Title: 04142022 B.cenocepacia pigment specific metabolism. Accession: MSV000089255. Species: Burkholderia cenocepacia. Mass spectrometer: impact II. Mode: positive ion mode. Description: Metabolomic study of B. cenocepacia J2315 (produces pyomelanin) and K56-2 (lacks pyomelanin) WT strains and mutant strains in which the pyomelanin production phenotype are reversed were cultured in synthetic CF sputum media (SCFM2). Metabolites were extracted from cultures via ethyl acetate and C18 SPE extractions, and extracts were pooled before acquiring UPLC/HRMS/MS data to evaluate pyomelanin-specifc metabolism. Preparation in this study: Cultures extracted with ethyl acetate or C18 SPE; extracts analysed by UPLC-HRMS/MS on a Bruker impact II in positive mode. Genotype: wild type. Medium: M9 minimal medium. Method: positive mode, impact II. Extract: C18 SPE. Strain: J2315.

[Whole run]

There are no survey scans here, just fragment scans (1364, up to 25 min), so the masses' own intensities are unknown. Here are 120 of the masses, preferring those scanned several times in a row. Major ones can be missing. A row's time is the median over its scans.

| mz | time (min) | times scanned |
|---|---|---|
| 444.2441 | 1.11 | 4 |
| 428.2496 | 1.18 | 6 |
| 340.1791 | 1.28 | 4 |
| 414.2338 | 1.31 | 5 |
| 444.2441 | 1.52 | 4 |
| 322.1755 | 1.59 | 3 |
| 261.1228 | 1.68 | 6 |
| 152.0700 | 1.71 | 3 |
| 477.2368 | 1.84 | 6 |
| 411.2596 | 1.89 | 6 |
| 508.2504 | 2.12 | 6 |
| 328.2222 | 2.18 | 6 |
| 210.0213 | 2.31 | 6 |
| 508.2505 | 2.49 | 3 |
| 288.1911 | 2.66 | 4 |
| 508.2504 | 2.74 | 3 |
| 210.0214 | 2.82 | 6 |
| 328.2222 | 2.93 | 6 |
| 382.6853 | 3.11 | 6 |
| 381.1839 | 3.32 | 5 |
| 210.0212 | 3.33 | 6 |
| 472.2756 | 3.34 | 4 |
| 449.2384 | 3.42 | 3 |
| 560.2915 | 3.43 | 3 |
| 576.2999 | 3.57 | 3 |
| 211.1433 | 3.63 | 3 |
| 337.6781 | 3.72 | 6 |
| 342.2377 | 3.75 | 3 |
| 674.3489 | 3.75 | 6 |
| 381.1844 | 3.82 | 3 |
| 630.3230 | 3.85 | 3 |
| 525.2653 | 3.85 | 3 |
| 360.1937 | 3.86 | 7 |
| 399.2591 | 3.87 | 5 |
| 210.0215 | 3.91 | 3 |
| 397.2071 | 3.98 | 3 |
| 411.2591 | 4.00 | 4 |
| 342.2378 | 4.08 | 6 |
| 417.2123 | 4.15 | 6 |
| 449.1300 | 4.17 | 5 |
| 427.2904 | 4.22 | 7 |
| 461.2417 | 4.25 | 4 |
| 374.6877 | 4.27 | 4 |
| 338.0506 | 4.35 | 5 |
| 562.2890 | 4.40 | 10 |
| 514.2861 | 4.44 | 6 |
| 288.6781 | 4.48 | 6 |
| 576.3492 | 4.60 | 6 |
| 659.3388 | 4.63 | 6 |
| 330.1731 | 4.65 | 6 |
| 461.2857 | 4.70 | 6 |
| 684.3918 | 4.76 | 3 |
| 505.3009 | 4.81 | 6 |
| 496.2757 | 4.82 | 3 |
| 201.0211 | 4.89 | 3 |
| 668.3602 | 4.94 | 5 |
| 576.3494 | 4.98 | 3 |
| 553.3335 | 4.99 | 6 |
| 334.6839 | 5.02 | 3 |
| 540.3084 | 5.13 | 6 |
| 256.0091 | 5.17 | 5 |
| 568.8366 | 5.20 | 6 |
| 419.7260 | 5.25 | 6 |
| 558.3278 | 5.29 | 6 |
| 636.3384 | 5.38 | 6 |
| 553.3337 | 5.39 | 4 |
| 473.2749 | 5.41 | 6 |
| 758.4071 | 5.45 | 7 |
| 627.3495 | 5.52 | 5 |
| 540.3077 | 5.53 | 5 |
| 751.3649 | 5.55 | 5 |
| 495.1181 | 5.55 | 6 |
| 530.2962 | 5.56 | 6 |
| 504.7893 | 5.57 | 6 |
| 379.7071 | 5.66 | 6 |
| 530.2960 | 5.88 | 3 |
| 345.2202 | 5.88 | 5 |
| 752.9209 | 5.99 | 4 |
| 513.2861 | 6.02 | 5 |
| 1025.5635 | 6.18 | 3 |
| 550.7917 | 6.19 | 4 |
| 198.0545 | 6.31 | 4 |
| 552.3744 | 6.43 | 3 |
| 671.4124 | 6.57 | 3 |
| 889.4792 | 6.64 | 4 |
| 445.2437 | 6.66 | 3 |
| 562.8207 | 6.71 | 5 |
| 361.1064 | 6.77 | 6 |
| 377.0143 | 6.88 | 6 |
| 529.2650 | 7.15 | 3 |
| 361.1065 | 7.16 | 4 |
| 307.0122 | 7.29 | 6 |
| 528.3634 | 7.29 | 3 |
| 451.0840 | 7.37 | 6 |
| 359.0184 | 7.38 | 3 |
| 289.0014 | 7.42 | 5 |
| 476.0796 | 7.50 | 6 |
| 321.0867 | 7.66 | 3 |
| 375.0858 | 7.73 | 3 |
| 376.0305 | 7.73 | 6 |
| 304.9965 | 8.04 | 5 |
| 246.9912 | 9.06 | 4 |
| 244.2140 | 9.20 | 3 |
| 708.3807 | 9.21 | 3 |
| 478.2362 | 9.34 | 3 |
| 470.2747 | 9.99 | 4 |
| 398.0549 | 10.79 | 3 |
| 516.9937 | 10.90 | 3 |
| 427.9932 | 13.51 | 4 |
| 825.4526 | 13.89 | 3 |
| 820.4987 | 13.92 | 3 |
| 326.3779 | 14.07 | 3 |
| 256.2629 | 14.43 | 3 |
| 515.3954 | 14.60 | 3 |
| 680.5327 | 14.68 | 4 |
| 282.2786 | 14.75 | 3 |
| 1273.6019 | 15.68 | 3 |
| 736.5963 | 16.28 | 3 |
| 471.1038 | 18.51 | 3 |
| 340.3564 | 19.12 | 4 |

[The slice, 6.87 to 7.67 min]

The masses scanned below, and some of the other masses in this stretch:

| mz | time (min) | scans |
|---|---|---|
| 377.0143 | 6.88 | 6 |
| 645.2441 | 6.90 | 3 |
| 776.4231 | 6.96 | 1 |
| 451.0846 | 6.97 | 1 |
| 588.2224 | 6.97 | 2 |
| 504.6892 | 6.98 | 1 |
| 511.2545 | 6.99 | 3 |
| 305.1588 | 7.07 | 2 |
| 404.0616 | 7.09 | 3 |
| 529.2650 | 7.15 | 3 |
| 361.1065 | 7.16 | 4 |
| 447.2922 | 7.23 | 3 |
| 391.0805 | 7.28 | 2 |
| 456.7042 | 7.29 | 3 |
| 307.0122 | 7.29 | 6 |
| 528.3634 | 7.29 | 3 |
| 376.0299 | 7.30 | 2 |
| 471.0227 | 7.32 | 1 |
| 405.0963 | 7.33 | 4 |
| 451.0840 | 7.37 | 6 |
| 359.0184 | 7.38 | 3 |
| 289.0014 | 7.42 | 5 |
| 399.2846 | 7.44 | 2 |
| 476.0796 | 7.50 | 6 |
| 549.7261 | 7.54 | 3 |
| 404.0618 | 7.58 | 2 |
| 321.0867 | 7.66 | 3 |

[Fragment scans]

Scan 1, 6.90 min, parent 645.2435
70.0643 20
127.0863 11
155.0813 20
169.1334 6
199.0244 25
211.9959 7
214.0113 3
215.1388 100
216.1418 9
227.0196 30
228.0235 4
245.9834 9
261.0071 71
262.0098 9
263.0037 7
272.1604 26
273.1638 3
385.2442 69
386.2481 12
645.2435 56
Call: Small ions: 169.1334 C9H17N2O+, 155.0813 C7H11N2O2+, 127.0863 C6H11N2O+, 70.0643 C4H8N+. No confident formula. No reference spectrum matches.

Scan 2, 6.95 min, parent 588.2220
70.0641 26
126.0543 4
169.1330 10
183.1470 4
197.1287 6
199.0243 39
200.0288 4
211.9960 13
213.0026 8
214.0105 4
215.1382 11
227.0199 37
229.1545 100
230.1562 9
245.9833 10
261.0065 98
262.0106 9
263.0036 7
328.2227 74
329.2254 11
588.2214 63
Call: Small ions: 169.1330 C9H17N2O+, 70.0641 C4H8N+. Formula candidates: C25H38N3O11S+, score 0.08. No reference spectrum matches.

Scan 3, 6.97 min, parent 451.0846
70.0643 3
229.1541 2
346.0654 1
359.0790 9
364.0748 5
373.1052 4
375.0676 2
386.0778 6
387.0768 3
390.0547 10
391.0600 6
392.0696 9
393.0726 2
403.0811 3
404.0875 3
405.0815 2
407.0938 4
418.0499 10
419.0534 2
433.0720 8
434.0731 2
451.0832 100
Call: Precursor loses H2O to 433.0720, CO2 to 407.0938, CH4S to 403.0811. Small ions: 70.0643 C4H8N+. Formula candidates: C16H23N2O9S2+, score 0.12. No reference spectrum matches.

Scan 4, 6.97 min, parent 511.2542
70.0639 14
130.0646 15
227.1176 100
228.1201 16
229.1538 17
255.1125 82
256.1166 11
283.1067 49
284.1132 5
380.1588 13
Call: Ion C27H35N4O6+, likely [M+H]+ of C27H34N4O6; structure open. Estimated probability 0.97.
Annotated peaks:
- 70.0639 C4H8N+
- 130.0646 C9H8N+
- 227.1176 C14H15N2O+
- 229.1538 C11H21N2O3+
- 255.1125 C15H15N2O2+
- 283.1067 C16H15N2O3+
- 284.1132 C13H18NO6+
- 380.1588 C21H22N3O4+ (C6H13NO2 lost)

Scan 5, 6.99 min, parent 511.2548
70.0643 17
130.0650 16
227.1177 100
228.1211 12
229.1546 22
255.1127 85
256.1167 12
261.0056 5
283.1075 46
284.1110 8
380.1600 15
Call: Ion C27H35N4O6+, likely [M+H]+ of C27H34N4O6; structure open. Estimated probability 0.97.
Annotated peaks:
- 70.0643 C4H8N+
- 130.0650 C9H8N+
- 227.1177 C14H15N2O+
- 229.1546 C11H21N2O3+
- 255.1127 C15H15N2O2+
- 283.1075 C16H15N2O3+
- 380.1600 C21H22N3O4+ (C6H13NO2 lost)

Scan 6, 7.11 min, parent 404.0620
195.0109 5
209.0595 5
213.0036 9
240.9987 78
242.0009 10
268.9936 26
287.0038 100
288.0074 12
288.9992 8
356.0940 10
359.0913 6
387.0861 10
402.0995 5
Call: Formula candidates: C19H18NO5S2+, score 0.59. If right, neutral C19H17NO5S2, [M+H]+. Under C19H18NO5S2+: peaks explained: 356.0940 C19H18NO4S+, 287.0038 C11H11O5S2+, 268.9936 C11H9O4S2+, 240.9987 C10H9O3S2+, 213.0036 C9H9O2S2+, 209.0595 C14H9O2+, 195.0109 C9H7O3S+. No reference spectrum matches.

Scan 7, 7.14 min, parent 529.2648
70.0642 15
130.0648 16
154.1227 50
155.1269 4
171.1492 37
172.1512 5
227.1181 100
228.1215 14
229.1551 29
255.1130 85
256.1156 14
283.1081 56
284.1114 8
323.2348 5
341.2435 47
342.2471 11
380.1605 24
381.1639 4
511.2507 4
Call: Ion formula C27H37N4O7+; adduct and structure open. Another ion of the same compound would help confirm this. Estimated probability 0.92.
Annotated peaks:
- 70.0642 C4H8N+
- 130.0648 C9H8N+
- 154.1227 C9H16NO+
- 171.1492 C9H19N2O+
- 227.1181 C14H15N2O+
- 255.1130 C15H15N2O2+
- 283.1081 C19H13N3+•
- 323.2348 C23H31O+
- 511.2507 C27H35N4O6+ (H2O lost)

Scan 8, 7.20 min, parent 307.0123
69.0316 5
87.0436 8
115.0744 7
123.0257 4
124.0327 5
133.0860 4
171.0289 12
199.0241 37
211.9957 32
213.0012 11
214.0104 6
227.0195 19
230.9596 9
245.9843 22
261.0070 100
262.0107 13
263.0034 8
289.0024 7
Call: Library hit: CSc1c(O)c(SC)c(SC)c(O)c1CC(=O)O; C11H14O4S3; [M+H]+.
Annotated peaks:
- 171.0289 C8H11S2+ (C3H4O4S lost)
- 199.0241 C9H11OS2+ (C2H4O3S lost)
- 211.9957 C9H8O2S2+•
- 227.0195 C10H11O2S2+ (CH4O2S lost)
- 230.9596 C8H7O2S3+ (C3H8O2 lost)
- 261.0070 C10H13O2S3+ (CH2O2 lost)
- 289.0024 C11H13O3S3+ (H2O lost)

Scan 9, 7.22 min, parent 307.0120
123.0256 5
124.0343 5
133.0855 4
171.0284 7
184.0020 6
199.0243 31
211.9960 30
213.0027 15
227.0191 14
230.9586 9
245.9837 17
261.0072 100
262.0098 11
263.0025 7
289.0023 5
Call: [M+H]+ of C11H14O4S3; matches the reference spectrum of CSc1c(O)c(SC)c(SC)c(O)c1CC(=O)O.
Annotated peaks:
- 171.0284 C8H11S2+ (C3H4O4S lost)
- 199.0243 C9H11OS2+ (C2H4O3S lost)
- 211.9960 C9H8O2S2+•
- 213.0027 C9H9O2S2+ (C2H6O2S lost)
- 227.0191 C10H11O2S2+ (CH4O2S lost)
- 230.9586 C8H7O2S3+ (C3H8O2 lost)
- 245.9837 C9H10O2S3+•
- 261.0072 C10H13O2S3+ (CH2O2 lost)
- 289.0023 C11H13O3S3+ (H2O lost)

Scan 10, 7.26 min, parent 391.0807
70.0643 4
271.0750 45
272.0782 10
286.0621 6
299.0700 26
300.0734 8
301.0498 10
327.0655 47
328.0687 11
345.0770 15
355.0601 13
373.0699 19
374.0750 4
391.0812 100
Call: Ion C22H15O7+, likely [M+H]+ of C22H14O7; structure open. Estimated probability 0.84.
Candidates for C22H14O7 [M+H]+, with the chance of each:
- O=C(O)Cc1cccc2c1C(=O)OC21c2ccc(O)cc2Oc2cc(O)ccc21 (0.13)
- Hypoxyxylerone, O=c1cc(O)c2c(O)c3cc4c(CO)cc5cc(O)cc(O)c5c4oc3cc2c1 (0.05)
- O=C(O)Cc1c(O)ccc2c1Oc1cc(O)ccc1C21OC(=O)c2ccccc21 (0.04)
- something else (0.78)
Annotated peaks:
- 271.0750 C19H11O2+ (C3H4O5 lost)
- 286.0621 C19H10O3+•
- 299.0700 C20H11O3+ (C2H4O4 lost)
- 327.0655 C21H11O4+ (CH2O2 + H2O lost)
- 373.0699 C22H13O6+ (H2O lost)
- 391.0812 precursor

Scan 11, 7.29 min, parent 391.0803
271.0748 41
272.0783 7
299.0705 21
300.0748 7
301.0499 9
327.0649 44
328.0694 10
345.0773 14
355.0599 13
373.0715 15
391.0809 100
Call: Ion formula C22H15O7+; adduct and structure open. Estimated probability 0.95.
Annotated peaks:
- 271.0748 C19H11O2+ (C3H4O5 lost)
- 299.0705 C20H11O3+ (C2H4O4 lost)
- 327.0649 C21H11O4+ (CH2O2 + H2O lost)
- 391.0809 precursor

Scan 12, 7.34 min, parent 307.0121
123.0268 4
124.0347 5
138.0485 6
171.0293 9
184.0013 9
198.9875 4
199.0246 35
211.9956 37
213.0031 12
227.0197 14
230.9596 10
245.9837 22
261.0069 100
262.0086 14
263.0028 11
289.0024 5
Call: C11H14O4S3, [M+H]+, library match (level 2). SMILES CSc1c(O)c(SC)c(SC)c(O)c1CC(=O)O.
Annotated peaks:
- 171.0293 C8H11S2+ (C3H4O4S lost)
- 199.0246 C9H11OS2+ (C2H4O3S lost)
- 211.9956 C9H8O2S2+•
- 213.0031 C9H9O2S2+ (C2H6O2S lost)
- 227.0197 C10H11O2S2+ (CH4O2S lost)
- 230.9596 C8H7O2S3+ (C3H8O2 lost)
- 245.9837 C9H10O2S3+•
- 261.0069 C10H13O2S3+ (CH2O2 lost)
- 289.0024 C11H13O3S3+ (H2O lost)

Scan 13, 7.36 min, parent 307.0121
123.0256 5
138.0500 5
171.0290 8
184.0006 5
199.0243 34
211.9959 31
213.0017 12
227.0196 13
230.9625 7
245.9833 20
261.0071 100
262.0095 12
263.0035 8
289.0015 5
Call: Level 2: C11H14O4S3 | [M+H]+ | CSc1c(O)c(SC)c(SC)c(O)c1CC(=O)O A positional isomer or stereoisomer could give the same spectrum.
Annotated peaks:
- 171.0290 C8H11S2+ (C3H4O4S lost)
- 199.0243 C9H11OS2+ (C2H4O3S lost)
- 211.9959 C9H8O2S2+•
- 227.0196 C10H11O2S2+ (CH4O2S lost)
- 245.9833 C9H10O2S3+•
- 261.0071 C10H13O2S3+ (CH2O2 lost)
- 289.0015 C11H13O3S3+ (H2O lost)

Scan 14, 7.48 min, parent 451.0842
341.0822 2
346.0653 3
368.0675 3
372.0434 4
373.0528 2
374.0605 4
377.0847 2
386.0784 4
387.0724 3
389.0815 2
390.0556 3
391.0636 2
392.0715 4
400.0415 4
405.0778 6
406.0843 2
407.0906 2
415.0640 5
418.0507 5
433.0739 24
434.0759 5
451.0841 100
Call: Precursor loses H2O to 433.0739, CH2O2 to 405.0778. Formula candidates: C22H13F2N4O5+, score 0.20. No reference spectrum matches.

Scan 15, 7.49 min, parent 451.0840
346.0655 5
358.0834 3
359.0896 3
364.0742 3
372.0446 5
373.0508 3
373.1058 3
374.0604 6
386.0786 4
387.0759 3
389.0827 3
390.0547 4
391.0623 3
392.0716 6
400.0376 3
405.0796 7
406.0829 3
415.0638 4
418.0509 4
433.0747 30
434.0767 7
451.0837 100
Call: Precursor loses C2H4O2 to 391.0623. Formula candidates: C22H13F2N4O5+, score 0.20. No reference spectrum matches.

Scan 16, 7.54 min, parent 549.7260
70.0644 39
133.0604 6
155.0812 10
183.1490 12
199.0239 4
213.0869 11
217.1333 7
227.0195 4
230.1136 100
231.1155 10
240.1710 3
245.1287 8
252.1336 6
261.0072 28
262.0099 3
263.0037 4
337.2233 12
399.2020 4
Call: Small ions: 155.0812 C7H11N2O2+, 70.0644 C4H8N+. No confident formula. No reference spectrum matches.

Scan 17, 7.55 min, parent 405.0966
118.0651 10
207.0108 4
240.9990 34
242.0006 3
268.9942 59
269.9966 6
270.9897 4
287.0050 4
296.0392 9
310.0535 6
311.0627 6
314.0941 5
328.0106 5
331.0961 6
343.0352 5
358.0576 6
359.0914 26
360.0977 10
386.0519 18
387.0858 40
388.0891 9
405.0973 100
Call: Best ion formula, uncertain: C23H17O7+.

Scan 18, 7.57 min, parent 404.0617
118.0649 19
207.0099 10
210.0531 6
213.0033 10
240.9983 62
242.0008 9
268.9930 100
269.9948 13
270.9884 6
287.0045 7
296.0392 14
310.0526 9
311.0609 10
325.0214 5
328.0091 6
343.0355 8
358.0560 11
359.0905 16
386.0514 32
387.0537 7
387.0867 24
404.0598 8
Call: Best ion formula, uncertain: C19H18NO5S2+. Estimated probability 0.66.
Annotated peaks:
- 118.0649 C8H8N+
- 207.0099 C10H7O3S+ (C9H11NO2S lost)
- 213.0033 C9H9O2S2+ (C10H9NO3 lost)
- 240.9983 C10H9O3S2+ (C9H9NO2 lost)
- 268.9930 C11H9O4S2+ (C8H9NO lost)
- 287.0045 C11H11O5S2+ (C8H7N lost)
- 296.0392 C13H14NO3S2+ (C6H4O2 lost)
- 310.0526 C17H12NO3S+ (C2H6O2S lost)
- 328.0091 C16H10NO3S2+ (C3H8O2 lost)
- 358.0560 C18H16NO3S2+ (CH2O2 lost)
- 386.0514 C19H16NO4S2+ (H2O lost)
- 404.0598 precursor

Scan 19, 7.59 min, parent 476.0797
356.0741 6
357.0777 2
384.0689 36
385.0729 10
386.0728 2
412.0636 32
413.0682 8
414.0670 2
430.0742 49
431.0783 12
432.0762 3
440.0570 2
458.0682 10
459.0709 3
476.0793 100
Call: Precursor loses H2O to 458.0682, CH2O2 to 430.0742, CH2O2 + H2O to 412.0636. No confident formula. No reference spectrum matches.

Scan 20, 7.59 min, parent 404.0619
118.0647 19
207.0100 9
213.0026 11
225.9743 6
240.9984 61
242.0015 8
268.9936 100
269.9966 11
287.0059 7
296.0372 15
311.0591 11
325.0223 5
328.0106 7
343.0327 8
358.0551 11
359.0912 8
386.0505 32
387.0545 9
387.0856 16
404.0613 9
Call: Best ion formula, uncertain: C19H18NO5S2+. Estimated probability 0.66.
Annotated peaks:
- 118.0647 C8H8N+
- 207.0100 C10H7O3S+ (C9H11NO2S lost)
- 213.0026 C9H9O2S2+ (C10H9NO3 lost)
- 240.9984 C10H9O3S2+ (C9H9NO2 lost)
- 268.9936 C11H9O4S2+ (C8H9NO lost)
- 296.0372 C16H10NO3S+ (C3H8O2S lost)
- 311.0591 C17H13NO3S+•
- 358.0551 C18H16NO3S2+ (CH2O2 lost)
- 386.0505 C19H16NO4S2+ (H2O lost)
- 404.0613 precursor

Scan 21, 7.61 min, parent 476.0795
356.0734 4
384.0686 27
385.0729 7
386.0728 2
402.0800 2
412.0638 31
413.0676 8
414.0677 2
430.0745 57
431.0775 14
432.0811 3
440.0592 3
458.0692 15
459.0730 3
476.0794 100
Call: Precursor loses H2O to 458.0692, CH2O2 to 430.0745, CH2O2 + H2O to 412.0638. No confident formula. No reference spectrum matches.

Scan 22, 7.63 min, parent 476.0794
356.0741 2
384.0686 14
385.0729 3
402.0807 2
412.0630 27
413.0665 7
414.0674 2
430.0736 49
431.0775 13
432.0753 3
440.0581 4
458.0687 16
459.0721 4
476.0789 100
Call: Precursor loses H2O to 458.0687, CH2O2 to 430.0736, CH2O2 + H2O to 412.0630. No confident formula. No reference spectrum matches.

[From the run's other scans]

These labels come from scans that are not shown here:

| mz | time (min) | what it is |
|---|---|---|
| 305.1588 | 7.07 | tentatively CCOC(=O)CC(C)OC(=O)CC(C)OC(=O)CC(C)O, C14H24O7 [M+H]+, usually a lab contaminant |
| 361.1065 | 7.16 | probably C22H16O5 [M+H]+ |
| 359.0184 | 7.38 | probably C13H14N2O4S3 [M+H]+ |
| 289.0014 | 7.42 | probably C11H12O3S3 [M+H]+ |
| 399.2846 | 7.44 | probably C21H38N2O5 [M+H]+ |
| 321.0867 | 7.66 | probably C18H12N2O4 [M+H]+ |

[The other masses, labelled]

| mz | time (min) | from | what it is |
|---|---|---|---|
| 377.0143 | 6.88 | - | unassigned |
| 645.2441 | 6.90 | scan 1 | unassigned |
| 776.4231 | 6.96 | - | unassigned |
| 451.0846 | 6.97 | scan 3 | unassigned |
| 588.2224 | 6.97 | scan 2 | unassigned |
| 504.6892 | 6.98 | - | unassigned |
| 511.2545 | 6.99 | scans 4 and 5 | probably C27H34N4O6 [M+H]+ |
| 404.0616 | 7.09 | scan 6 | unassigned |
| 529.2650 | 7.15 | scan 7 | probably C27H37N4O7+ |
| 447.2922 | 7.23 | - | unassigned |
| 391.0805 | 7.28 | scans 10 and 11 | probably C22H14O7 [M+H]+ |
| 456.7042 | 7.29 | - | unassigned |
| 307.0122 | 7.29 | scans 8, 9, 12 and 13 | putatively CSc1c(O)c(SC)c(SC)c(O)c1CC(=O)O, C11H14O4S3 [M+H]+ |
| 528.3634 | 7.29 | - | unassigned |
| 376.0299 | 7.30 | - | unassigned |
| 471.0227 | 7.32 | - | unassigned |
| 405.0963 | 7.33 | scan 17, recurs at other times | tentatively C23H17O7+ (perhaps background, or a peak's tail) |
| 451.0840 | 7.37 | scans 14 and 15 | unassigned |
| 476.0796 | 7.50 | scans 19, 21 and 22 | unassigned |
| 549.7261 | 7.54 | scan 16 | unassigned |
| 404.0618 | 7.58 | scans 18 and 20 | tentatively C19H18NO5S2+ |